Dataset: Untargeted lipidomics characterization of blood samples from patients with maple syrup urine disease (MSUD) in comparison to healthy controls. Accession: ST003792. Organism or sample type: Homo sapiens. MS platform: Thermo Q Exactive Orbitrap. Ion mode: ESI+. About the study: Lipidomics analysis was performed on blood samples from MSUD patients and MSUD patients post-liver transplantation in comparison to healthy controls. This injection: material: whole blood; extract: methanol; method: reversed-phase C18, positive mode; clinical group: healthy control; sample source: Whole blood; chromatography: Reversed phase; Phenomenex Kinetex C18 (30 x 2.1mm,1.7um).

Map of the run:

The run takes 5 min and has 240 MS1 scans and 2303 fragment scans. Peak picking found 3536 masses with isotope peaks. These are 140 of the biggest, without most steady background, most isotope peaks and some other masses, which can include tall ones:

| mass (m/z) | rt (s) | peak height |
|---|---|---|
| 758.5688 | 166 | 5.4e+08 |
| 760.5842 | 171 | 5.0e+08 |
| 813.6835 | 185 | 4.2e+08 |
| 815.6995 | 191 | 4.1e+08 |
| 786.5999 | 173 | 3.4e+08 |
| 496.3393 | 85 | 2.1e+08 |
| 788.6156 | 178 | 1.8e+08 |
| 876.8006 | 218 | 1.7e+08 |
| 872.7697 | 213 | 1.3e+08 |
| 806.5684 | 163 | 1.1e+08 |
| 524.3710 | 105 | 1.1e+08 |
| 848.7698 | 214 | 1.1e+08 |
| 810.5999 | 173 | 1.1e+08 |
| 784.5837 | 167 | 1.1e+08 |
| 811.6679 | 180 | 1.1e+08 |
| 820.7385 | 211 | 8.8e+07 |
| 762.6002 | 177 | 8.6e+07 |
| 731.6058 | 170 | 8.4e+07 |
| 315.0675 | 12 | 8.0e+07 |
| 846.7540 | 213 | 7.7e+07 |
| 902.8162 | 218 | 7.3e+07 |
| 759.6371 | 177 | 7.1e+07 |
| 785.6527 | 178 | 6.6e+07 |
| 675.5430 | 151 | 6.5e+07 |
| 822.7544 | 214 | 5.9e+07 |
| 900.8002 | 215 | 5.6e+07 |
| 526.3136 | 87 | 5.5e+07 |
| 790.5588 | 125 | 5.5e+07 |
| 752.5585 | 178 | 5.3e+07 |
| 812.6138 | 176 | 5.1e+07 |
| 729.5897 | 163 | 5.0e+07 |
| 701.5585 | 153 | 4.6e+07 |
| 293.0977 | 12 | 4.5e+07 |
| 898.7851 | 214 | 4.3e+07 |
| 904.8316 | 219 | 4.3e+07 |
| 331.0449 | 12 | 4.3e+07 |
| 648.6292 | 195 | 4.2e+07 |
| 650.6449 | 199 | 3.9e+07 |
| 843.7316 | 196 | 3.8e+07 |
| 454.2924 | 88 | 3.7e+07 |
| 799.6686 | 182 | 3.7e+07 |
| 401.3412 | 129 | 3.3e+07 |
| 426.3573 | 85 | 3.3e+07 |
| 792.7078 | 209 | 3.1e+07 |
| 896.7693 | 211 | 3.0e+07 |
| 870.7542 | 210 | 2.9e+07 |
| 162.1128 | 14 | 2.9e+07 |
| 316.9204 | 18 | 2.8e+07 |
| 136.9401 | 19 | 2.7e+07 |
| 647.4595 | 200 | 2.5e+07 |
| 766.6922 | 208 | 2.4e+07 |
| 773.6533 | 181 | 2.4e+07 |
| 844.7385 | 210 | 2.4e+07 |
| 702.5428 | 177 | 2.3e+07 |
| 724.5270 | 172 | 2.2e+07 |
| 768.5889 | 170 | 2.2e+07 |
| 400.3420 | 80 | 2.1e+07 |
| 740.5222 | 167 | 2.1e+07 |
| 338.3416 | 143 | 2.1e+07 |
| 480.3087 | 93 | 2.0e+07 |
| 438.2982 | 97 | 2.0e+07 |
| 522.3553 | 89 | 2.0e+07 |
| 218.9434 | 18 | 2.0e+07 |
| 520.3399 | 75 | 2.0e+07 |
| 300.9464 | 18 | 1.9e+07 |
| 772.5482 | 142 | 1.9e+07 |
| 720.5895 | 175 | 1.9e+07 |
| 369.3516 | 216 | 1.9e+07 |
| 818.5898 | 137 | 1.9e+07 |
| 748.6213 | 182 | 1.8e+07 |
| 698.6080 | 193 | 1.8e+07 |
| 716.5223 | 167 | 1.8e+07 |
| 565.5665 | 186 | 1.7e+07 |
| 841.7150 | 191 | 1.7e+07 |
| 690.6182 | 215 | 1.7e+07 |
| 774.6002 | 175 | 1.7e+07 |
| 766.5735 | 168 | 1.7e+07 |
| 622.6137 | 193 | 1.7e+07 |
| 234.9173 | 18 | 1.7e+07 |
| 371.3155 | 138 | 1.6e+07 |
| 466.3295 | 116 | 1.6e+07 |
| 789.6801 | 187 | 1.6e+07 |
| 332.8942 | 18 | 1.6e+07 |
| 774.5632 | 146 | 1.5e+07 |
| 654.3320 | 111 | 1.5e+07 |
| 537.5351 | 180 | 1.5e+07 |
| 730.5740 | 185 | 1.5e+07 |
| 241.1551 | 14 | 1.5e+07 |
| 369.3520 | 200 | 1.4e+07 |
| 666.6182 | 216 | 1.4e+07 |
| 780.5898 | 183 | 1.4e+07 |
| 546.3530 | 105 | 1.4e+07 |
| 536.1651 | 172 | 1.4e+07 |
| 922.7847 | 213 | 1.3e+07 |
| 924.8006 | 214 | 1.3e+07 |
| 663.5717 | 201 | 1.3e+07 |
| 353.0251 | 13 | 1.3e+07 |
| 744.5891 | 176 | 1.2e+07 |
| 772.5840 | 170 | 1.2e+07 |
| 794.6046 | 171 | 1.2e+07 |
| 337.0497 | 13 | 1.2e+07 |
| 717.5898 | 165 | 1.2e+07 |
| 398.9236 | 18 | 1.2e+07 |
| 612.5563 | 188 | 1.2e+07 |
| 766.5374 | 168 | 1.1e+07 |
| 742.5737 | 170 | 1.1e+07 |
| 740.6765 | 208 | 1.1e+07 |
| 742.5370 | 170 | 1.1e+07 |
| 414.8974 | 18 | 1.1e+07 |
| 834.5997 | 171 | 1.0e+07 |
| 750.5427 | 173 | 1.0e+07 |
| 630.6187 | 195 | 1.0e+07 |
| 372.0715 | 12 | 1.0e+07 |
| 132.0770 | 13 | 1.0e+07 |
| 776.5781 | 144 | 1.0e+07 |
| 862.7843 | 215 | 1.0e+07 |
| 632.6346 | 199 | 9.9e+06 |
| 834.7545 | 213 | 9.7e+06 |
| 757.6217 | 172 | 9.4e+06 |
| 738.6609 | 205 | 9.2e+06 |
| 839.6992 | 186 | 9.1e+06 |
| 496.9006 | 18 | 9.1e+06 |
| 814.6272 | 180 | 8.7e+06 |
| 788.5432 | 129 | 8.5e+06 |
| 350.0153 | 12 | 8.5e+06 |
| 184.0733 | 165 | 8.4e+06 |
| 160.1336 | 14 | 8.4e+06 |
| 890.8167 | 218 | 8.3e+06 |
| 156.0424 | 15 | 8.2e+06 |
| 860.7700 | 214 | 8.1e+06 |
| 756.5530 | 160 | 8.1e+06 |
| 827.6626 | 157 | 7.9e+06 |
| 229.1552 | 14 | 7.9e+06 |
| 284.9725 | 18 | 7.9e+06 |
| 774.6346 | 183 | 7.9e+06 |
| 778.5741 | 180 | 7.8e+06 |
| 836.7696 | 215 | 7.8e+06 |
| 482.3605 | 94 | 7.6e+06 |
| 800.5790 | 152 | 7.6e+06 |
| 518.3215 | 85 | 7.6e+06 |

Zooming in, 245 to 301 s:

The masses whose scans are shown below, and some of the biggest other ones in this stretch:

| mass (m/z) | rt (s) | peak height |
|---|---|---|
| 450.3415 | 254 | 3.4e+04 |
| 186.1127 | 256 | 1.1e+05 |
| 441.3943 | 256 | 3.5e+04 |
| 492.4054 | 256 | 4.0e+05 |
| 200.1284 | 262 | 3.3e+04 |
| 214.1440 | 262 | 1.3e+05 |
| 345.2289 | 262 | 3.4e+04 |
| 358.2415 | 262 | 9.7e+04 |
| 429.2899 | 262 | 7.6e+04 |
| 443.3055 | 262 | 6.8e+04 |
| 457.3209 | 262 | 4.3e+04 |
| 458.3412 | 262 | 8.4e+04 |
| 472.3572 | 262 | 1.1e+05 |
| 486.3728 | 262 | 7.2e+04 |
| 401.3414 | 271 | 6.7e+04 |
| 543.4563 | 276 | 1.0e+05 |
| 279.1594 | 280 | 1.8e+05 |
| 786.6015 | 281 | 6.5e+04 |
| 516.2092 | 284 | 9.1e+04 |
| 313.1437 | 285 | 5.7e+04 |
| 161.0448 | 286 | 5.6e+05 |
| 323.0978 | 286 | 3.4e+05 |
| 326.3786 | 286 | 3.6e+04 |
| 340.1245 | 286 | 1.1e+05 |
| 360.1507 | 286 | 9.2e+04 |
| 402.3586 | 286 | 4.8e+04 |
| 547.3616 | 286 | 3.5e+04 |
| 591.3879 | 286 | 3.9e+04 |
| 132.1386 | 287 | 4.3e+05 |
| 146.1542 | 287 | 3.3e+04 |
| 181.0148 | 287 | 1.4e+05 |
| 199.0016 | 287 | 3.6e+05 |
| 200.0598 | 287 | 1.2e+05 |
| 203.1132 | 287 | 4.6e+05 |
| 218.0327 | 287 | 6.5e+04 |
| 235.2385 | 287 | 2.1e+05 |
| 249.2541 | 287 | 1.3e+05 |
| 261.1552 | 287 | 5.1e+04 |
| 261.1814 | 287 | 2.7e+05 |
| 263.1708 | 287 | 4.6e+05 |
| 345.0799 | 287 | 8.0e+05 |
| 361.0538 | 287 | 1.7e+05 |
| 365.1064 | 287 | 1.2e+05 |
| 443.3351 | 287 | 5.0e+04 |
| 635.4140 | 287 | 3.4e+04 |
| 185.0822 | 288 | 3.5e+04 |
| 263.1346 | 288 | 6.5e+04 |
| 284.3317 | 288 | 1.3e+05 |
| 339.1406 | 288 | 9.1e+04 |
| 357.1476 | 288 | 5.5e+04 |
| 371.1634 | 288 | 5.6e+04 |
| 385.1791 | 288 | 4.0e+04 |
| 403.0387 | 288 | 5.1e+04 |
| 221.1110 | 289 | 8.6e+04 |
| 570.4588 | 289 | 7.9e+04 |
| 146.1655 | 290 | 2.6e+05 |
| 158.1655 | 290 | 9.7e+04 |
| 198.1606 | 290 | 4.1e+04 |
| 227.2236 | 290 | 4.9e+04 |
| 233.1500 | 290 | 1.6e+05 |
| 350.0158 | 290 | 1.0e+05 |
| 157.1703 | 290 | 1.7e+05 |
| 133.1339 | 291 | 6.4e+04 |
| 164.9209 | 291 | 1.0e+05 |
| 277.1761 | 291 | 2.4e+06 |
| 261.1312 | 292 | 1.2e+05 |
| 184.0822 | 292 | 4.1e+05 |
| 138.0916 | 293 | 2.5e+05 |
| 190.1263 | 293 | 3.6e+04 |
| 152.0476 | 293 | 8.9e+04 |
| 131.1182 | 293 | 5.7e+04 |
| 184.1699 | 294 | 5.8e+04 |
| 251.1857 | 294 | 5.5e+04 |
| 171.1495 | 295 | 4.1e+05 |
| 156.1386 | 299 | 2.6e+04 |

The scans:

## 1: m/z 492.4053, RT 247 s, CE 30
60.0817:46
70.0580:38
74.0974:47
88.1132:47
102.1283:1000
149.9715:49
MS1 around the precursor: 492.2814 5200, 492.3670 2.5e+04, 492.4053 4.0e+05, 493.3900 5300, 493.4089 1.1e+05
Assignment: Best ion formula, uncertain: C30H54NO4+.
Fragment ions:
  102.1283: C6H16N+
  88.1132: C5H14N+
  74.0974: C4H12N+
  60.0817: C3H10N+

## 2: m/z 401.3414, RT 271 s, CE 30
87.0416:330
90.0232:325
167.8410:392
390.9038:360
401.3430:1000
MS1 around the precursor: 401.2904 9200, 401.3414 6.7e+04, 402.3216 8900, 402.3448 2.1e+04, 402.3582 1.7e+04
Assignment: Best ion formula, uncertain: C27H45O2+. Some main peaks are unassigned, so the spectrum may be mixed.

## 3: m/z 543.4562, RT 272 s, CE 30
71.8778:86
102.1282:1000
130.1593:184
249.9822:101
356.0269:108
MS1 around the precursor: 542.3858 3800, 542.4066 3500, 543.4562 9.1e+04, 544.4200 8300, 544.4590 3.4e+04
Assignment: Ion formula C27H63N2O8+; adduct and structure open. Another ion of the same compound would help confirm this.
Fragment ions:
  130.1593: C8H20N+
  102.1282: C6H16N+

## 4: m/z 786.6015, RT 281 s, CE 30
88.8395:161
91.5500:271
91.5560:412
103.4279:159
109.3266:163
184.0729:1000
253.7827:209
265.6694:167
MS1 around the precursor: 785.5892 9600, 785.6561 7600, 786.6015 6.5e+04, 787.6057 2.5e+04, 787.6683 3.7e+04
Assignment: Ion formula C44H85NO8P+; adduct and structure open. A better scan would help confirm this. Some main peaks are unassigned, so the spectrum may be mixed.

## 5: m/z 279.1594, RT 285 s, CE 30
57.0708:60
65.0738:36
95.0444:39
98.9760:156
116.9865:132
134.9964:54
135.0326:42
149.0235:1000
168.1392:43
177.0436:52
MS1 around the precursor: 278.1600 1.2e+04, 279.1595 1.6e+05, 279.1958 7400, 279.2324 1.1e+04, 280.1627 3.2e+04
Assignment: Ion C16H23O4+, likely [M+H]+ of C16H22O4; structure open.
Fragment ions:
  149.0235: C8H5O3+
  57.0708: C4H9+

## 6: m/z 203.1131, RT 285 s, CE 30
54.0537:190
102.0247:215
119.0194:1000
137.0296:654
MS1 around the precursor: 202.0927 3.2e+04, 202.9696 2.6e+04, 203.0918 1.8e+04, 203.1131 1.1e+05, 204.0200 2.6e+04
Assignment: Likely magnesium adduct ion: MgC8H19O4+. A better scan would help confirm this.

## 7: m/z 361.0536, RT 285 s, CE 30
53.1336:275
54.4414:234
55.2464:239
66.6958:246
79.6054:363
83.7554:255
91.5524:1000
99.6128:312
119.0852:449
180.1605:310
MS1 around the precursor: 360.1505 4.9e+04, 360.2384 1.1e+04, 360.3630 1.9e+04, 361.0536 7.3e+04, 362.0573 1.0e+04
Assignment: Best ion formula, uncertain: C12H18KO10+. Another ion of the same compound would help confirm this. Some main peaks are unassigned, so the spectrum may be mixed.

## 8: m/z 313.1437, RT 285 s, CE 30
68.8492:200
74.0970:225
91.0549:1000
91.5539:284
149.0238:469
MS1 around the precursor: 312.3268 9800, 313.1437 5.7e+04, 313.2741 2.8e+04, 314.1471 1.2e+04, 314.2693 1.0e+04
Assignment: Likely Benzyl butyl phthalate, CCCCOC(=O)c1ccccc1C(=O)OCc1ccccc1 or a close isomer (C19H20O4, [M+H]+).
Fragment ions:
  149.0238: C8H5O3+
  91.0549: C7H7+

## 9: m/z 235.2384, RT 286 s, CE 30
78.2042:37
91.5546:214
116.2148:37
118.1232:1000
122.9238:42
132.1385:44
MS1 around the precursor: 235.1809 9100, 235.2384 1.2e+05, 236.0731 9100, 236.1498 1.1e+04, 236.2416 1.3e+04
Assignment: Best ion formula, uncertain: C12H31N2O2+. A better scan would help confirm this.
Fragment ions:
  132.1385: C7H18NO+
  118.1232: C6H16NO+

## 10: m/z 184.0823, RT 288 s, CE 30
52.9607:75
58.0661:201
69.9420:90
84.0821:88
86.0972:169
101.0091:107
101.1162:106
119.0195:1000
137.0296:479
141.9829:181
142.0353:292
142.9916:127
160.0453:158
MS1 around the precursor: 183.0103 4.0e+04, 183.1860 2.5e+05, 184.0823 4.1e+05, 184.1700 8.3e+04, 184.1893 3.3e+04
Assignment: Likely magnesium adduct ion: MgC7H14NO3+.

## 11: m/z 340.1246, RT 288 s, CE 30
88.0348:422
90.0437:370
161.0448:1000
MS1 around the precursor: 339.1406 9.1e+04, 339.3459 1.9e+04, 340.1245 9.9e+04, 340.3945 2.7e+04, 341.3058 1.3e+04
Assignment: Appears at about the same time as scan 7, and together they fit one molecule, C12H18O10, as [M+K]+ there and [M+NH4]+ here. So this ion is probably C12H22NO10+.
Fragment ions:
  161.0448: C6H9O5+

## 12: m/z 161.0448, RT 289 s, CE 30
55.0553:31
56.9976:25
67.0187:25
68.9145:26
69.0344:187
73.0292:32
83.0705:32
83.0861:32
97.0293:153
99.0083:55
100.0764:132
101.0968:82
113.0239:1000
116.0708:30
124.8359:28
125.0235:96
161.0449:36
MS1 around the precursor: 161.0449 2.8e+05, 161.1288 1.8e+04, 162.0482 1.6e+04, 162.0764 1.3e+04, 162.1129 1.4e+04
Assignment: Best ion formula, uncertain: C6H9O5+.
Fragment ions:
  161.0449: C6H9O5+ (precursor)
  125.0235: C6H5O3+ (2 H2O lost)
  113.0239: C5H5O3+ (CH4O2 lost)
  99.0083: C4H3O3+ (C2H6O2 lost)
  97.0293: C5H5O2+ (CH2O2 + H2O lost)
  69.0344: C4H5O+ (C2H4O4 lost)
Chance of each structure for C6H8O5 [M+H]+:
  0.13 2-(1,2-dihydroxyethyl)-4-hydroxy-2H-furan-5-one, O=C1OC(C(O)CO)C=C1O
  0.05 2-[(1S)-1,2-dihydroxyethyl]-3-hydroxy-2H-furan-5-one, O=C1C=C(O)C(C(O)CO)O1
  0.82 none of these

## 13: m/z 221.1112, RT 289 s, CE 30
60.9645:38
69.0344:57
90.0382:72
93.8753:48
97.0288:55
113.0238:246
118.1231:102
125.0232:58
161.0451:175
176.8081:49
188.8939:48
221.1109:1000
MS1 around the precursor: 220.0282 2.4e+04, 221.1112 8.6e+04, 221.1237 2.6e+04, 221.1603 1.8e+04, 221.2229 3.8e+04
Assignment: Best ion formula, uncertain: C12H17N2S+. A better scan would help confirm this. The spectrum may be mixed.

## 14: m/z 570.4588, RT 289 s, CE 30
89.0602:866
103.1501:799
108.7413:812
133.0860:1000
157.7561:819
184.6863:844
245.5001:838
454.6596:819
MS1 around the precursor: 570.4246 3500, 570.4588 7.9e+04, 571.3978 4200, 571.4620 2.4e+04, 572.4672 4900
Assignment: Ion formula C29H64NO9+; adduct and structure open. A better scan would help confirm this. Some main peaks are unassigned, so the spectrum may be mixed.

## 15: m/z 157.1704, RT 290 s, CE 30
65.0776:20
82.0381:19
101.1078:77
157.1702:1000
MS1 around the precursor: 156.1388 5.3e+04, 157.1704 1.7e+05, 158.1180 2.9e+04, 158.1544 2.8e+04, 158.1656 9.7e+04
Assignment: Best ion formula, uncertain: C9H21N2+.
Fragment ions:
  157.1702: C9H21N2+ (precursor)
  101.1078: C5H13N2+ (C4H8 lost)

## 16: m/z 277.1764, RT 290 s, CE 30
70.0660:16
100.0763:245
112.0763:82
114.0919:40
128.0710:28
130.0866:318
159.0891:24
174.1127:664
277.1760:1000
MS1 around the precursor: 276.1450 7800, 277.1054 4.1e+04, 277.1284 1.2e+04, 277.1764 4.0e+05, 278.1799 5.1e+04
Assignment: Unassigned.

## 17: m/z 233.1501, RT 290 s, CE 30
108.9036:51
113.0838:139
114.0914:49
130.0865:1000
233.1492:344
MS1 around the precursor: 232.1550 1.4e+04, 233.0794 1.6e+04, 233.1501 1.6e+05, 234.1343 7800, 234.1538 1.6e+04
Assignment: Ion C10H21N2O4+, likely [M+H]+ of C10H20N2O4; structure open.
Fragment ions:
  233.1492: C10H21N2O4+ (precursor)
  130.0865: C6H12NO2+
  114.0914: C6H12NO+
Chance of each structure for C10H20N2O4 [M+H]+:
  0.12 [O-][N+]1(CC[N+]2([O-])CCOCC2)CCOCC1 (in silico)
  0.88 none of these

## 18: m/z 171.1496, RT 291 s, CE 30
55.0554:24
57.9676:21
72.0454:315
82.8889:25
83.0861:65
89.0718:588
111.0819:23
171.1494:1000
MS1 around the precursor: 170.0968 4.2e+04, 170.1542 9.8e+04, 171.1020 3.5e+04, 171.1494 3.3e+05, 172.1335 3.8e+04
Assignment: Ion C9H19N2O+, likely [M+H]+ of C9H18N2O; structure open.
Fragment ions:
  171.1494: C9H19N2O+ (precursor)
  89.0718: C3H9N2O+ (C6H10 lost)
  83.0861: C6H11+ (C3H8N2O lost)
  72.0454: C3H6NO+ (C6H13N lost)
  55.0554: C4H7+
Chance of each structure for C9H18N2O [M+H]+:
  0.28 3-Cyclohexyl-1,1-dimethylurea, CN(C)C(=O)NC1CCCCC1
  0.72 none of these

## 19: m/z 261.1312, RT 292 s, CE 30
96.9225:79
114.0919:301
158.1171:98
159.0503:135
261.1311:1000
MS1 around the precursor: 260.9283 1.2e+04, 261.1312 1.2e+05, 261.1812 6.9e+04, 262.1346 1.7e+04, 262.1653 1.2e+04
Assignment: Best ion formula, uncertain: C10H22NaO6+. Another ion of the same compound would help confirm this.

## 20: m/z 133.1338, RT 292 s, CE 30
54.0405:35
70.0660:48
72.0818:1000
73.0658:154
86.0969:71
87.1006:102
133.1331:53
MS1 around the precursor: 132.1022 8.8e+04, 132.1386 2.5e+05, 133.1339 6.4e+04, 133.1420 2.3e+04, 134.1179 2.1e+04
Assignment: Ion C6H17N2O+, likely [M+H]+ of C6H16N2O; structure open.
Fragment ions:
  133.1331: C6H17N2O+ (precursor)
  86.0969: C5H12N+ (CH5NO lost)
  73.0658: C4H9O+ (C2H8N2 lost)
  72.0818: C4H10N+ (C2H7NO lost)
  70.0660: C4H8N+

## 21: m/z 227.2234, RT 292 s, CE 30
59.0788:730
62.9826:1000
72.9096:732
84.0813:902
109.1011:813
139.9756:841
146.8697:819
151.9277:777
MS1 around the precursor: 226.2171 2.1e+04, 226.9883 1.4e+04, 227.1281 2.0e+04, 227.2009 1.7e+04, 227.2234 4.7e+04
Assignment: Ion formula C12H27N4+; adduct and structure open. A better scan would help confirm this. Some main peaks are unassigned, so the spectrum may be mixed. The spectrum may be mixed.

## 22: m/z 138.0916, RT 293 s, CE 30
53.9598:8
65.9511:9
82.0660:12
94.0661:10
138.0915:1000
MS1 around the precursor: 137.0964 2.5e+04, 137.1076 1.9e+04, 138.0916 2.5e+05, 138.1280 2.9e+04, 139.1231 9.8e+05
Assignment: Best ion formula, uncertain: C8H12NO+.
Fragment ions:
  138.0915: C8H12NO+ (precursor)
  94.0661: C6H8N+ (C2H4O lost)
  82.0660: C5H8N+ (C3H4O lost)
Chance of each structure for C8H11NO [M+H]+:
  0.06 CC1C(=O)C2C1C=CN2C (in silico)
  0.04 4-(3H-pyrrol-5-yl)butanal, O=CCCCC1=CCC=N1
  0.90 none of these

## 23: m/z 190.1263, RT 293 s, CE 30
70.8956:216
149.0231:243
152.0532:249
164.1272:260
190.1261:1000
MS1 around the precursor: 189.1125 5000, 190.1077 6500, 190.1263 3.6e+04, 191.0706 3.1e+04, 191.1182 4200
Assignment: Best ion formula, uncertain: C9H20NOS+.

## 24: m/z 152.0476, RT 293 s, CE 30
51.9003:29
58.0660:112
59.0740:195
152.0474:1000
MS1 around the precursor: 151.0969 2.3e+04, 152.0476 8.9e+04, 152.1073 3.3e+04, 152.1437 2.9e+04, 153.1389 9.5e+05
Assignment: Best ion formula, uncertain: C6H11KNO+. Another ion of the same compound would help confirm this.
Fragment ions:
  152.0474: C6H11KNO+ (precursor)
  58.0660: C3H8N+ (C3H3KO lost)

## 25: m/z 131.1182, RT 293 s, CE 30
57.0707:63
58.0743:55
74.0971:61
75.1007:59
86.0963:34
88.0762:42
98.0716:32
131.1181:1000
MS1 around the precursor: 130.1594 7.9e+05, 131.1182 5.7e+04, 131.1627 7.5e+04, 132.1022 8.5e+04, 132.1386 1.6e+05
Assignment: Ion C6H15N2O+, likely [M+H]+ of C6H14N2O; structure open. The spectrum may be mixed.
Fragment ions:
  131.1181: C6H15N2O+ (precursor)
  88.0762: C4H10NO+ (C2H5N lost)
  86.0963: C5H12N+ (CH3NO lost)
  74.0971: C4H12N+ (C2H3NO lost)
  57.0707: C4H9+ (C2H6N2O lost)

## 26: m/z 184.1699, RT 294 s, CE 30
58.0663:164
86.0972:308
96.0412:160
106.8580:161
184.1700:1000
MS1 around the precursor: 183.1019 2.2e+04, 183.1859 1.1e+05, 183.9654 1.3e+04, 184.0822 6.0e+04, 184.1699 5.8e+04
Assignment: Ion formula C11H22NO+; adduct and structure open.
Fragment ions:
  184.1700: C11H22NO+ (precursor)
  86.0972: C5H12N+ (C6H10O lost)
  58.0663: C3H8N+
Chance of each structure:
  0.07 1-cyclobutyl-3-(diethylamino)propan-1-one, CCN(CC)CCC(=O)C1CCC1 as [M+H]+
  0.04 4-(1,1-dimethylpiperidin-1-ium-2-yl)butan-2-one, CC(=O)CCC1CCCC[N+]1(C)C as [M]+
  0.89 none of these

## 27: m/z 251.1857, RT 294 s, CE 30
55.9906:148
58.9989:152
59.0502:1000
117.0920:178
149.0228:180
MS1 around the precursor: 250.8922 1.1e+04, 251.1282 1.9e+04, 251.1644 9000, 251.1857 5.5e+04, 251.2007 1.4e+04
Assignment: Tentatively Tetrapropylene glycol, CC(O)COC(C)COC(C)COC(C)CO (C12H26O5, [M+H]+). The spectrum may be mixed.
Fragment ions:
  117.0920: C6H13O2+
  59.0502: C3H7O+
Chance of each structure for C12H26O5 [M+H]+:
  0.69 Tetrapropylene glycol, CC(O)COC(C)COC(C)COC(C)CO
  0.31 none of these

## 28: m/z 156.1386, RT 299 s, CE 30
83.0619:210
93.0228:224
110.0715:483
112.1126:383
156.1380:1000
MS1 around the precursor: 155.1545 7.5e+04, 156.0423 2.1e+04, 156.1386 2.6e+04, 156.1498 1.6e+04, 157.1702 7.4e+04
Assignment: Best ion formula, uncertain: C9H18NO+. The spectrum may be mixed.

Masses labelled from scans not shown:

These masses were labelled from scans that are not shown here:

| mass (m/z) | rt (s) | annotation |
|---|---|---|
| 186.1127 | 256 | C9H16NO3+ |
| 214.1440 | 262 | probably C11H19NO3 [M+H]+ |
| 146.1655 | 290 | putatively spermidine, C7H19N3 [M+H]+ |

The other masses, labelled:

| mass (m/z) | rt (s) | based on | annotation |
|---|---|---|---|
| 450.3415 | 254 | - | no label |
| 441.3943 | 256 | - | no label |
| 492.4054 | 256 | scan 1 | tentatively C30H54NO4+ |
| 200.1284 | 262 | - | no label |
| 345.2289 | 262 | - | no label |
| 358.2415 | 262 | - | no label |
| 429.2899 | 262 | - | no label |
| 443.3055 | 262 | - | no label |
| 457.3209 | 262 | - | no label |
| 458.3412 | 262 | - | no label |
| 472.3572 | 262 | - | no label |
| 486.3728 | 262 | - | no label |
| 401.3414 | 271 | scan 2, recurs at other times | tentatively C27H45O2+ (the spectrum may be mixed) (perhaps background, or a peak's tail) |
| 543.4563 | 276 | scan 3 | probably C27H63N2O8+ |
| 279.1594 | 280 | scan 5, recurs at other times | probably C16H22O4 [M+H]+ (perhaps background, or a peak's tail) |
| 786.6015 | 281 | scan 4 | probably C44H85NO8P+ (the spectrum may be mixed) |
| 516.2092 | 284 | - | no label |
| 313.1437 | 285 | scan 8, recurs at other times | likely Benzyl butyl phthalate or an isomer, C19H20O4 [M+H]+, usually a lab contaminant (perhaps background, or a peak's tail) |
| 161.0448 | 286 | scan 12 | tentatively C6H9O5+ |
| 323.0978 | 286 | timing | probably [M+H]+ of the molecule that gives 361.0538 (tentatively C12H18O10) |
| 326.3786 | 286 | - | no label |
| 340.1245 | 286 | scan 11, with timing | probably [M+NH4]+ of the molecule that gives 361.0538 (tentatively C12H18O10) |
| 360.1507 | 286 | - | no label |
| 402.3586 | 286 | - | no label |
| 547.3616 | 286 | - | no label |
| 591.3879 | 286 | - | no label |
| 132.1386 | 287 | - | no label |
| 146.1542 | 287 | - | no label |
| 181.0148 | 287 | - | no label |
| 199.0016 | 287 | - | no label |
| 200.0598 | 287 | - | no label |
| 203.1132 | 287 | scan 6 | probably a magnesium adduct ion |
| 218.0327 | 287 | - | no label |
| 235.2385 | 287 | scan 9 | tentatively C12H31N2O2+ |
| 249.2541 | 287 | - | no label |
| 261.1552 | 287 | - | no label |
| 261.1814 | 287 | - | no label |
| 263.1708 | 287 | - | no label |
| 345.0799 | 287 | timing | probably [M+Na]+ of the molecule that gives 361.0538 (tentatively C12H18O10) |
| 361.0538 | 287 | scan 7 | tentatively C12H18KO10+ (the spectrum may be mixed), which with 323.0978, 345.0799 and 340.1245 fits [M+K]+ of C12H18O10 |
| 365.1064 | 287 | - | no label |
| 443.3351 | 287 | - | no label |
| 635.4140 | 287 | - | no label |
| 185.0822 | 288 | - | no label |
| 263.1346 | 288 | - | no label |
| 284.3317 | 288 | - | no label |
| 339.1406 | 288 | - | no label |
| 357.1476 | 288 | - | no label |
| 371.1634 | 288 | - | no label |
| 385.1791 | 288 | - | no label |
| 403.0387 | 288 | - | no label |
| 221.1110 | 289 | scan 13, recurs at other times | tentatively C12H17N2S+ (the spectrum may be mixed) (perhaps background, or a peak's tail) |
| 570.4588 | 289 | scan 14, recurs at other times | probably C29H64NO9+ (the spectrum may be mixed) (perhaps background, or a peak's tail) |
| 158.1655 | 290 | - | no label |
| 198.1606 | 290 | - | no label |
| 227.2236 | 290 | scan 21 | probably C12H27N4+ (the spectrum may be mixed) |
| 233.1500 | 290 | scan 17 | probably C10H20N2O4 [M+H]+ |
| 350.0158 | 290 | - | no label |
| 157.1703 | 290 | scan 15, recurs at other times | tentatively C9H21N2+ (perhaps background, or a peak's tail) |
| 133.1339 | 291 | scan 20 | probably C6H16N2O [M+H]+ |
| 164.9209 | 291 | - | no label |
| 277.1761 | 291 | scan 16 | no label |
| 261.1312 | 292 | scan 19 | tentatively C10H22NaO6+ |
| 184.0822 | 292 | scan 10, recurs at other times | probably a magnesium adduct ion (perhaps background, or a peak's tail) |
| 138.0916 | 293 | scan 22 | tentatively C8H12NO+ |
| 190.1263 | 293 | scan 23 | tentatively C9H20NOS+ |
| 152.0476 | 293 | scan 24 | tentatively C6H11KNO+ |
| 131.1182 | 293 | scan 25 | probably C6H14N2O [M+H]+ (the spectrum may be mixed) |
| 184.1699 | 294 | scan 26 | C11H22NO+ |
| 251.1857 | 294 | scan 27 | tentatively Tetrapropylene glycol, C12H26O5 [M+H]+ (the spectrum may be mixed), usually a lab contaminant |
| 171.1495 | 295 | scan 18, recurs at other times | probably C9H18N2O [M+H]+ (perhaps background, or a peak's tail) |
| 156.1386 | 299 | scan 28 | tentatively C9H18NO+ (the spectrum may be mixed) |

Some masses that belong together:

- At 287 s, 4 masses probably come from one molecule, C12H18O10: 361.0538 [M+K]+, 323.0978 [M+H]+, 345.0799 [M+Na]+ and 340.1245 [M+NH4]+.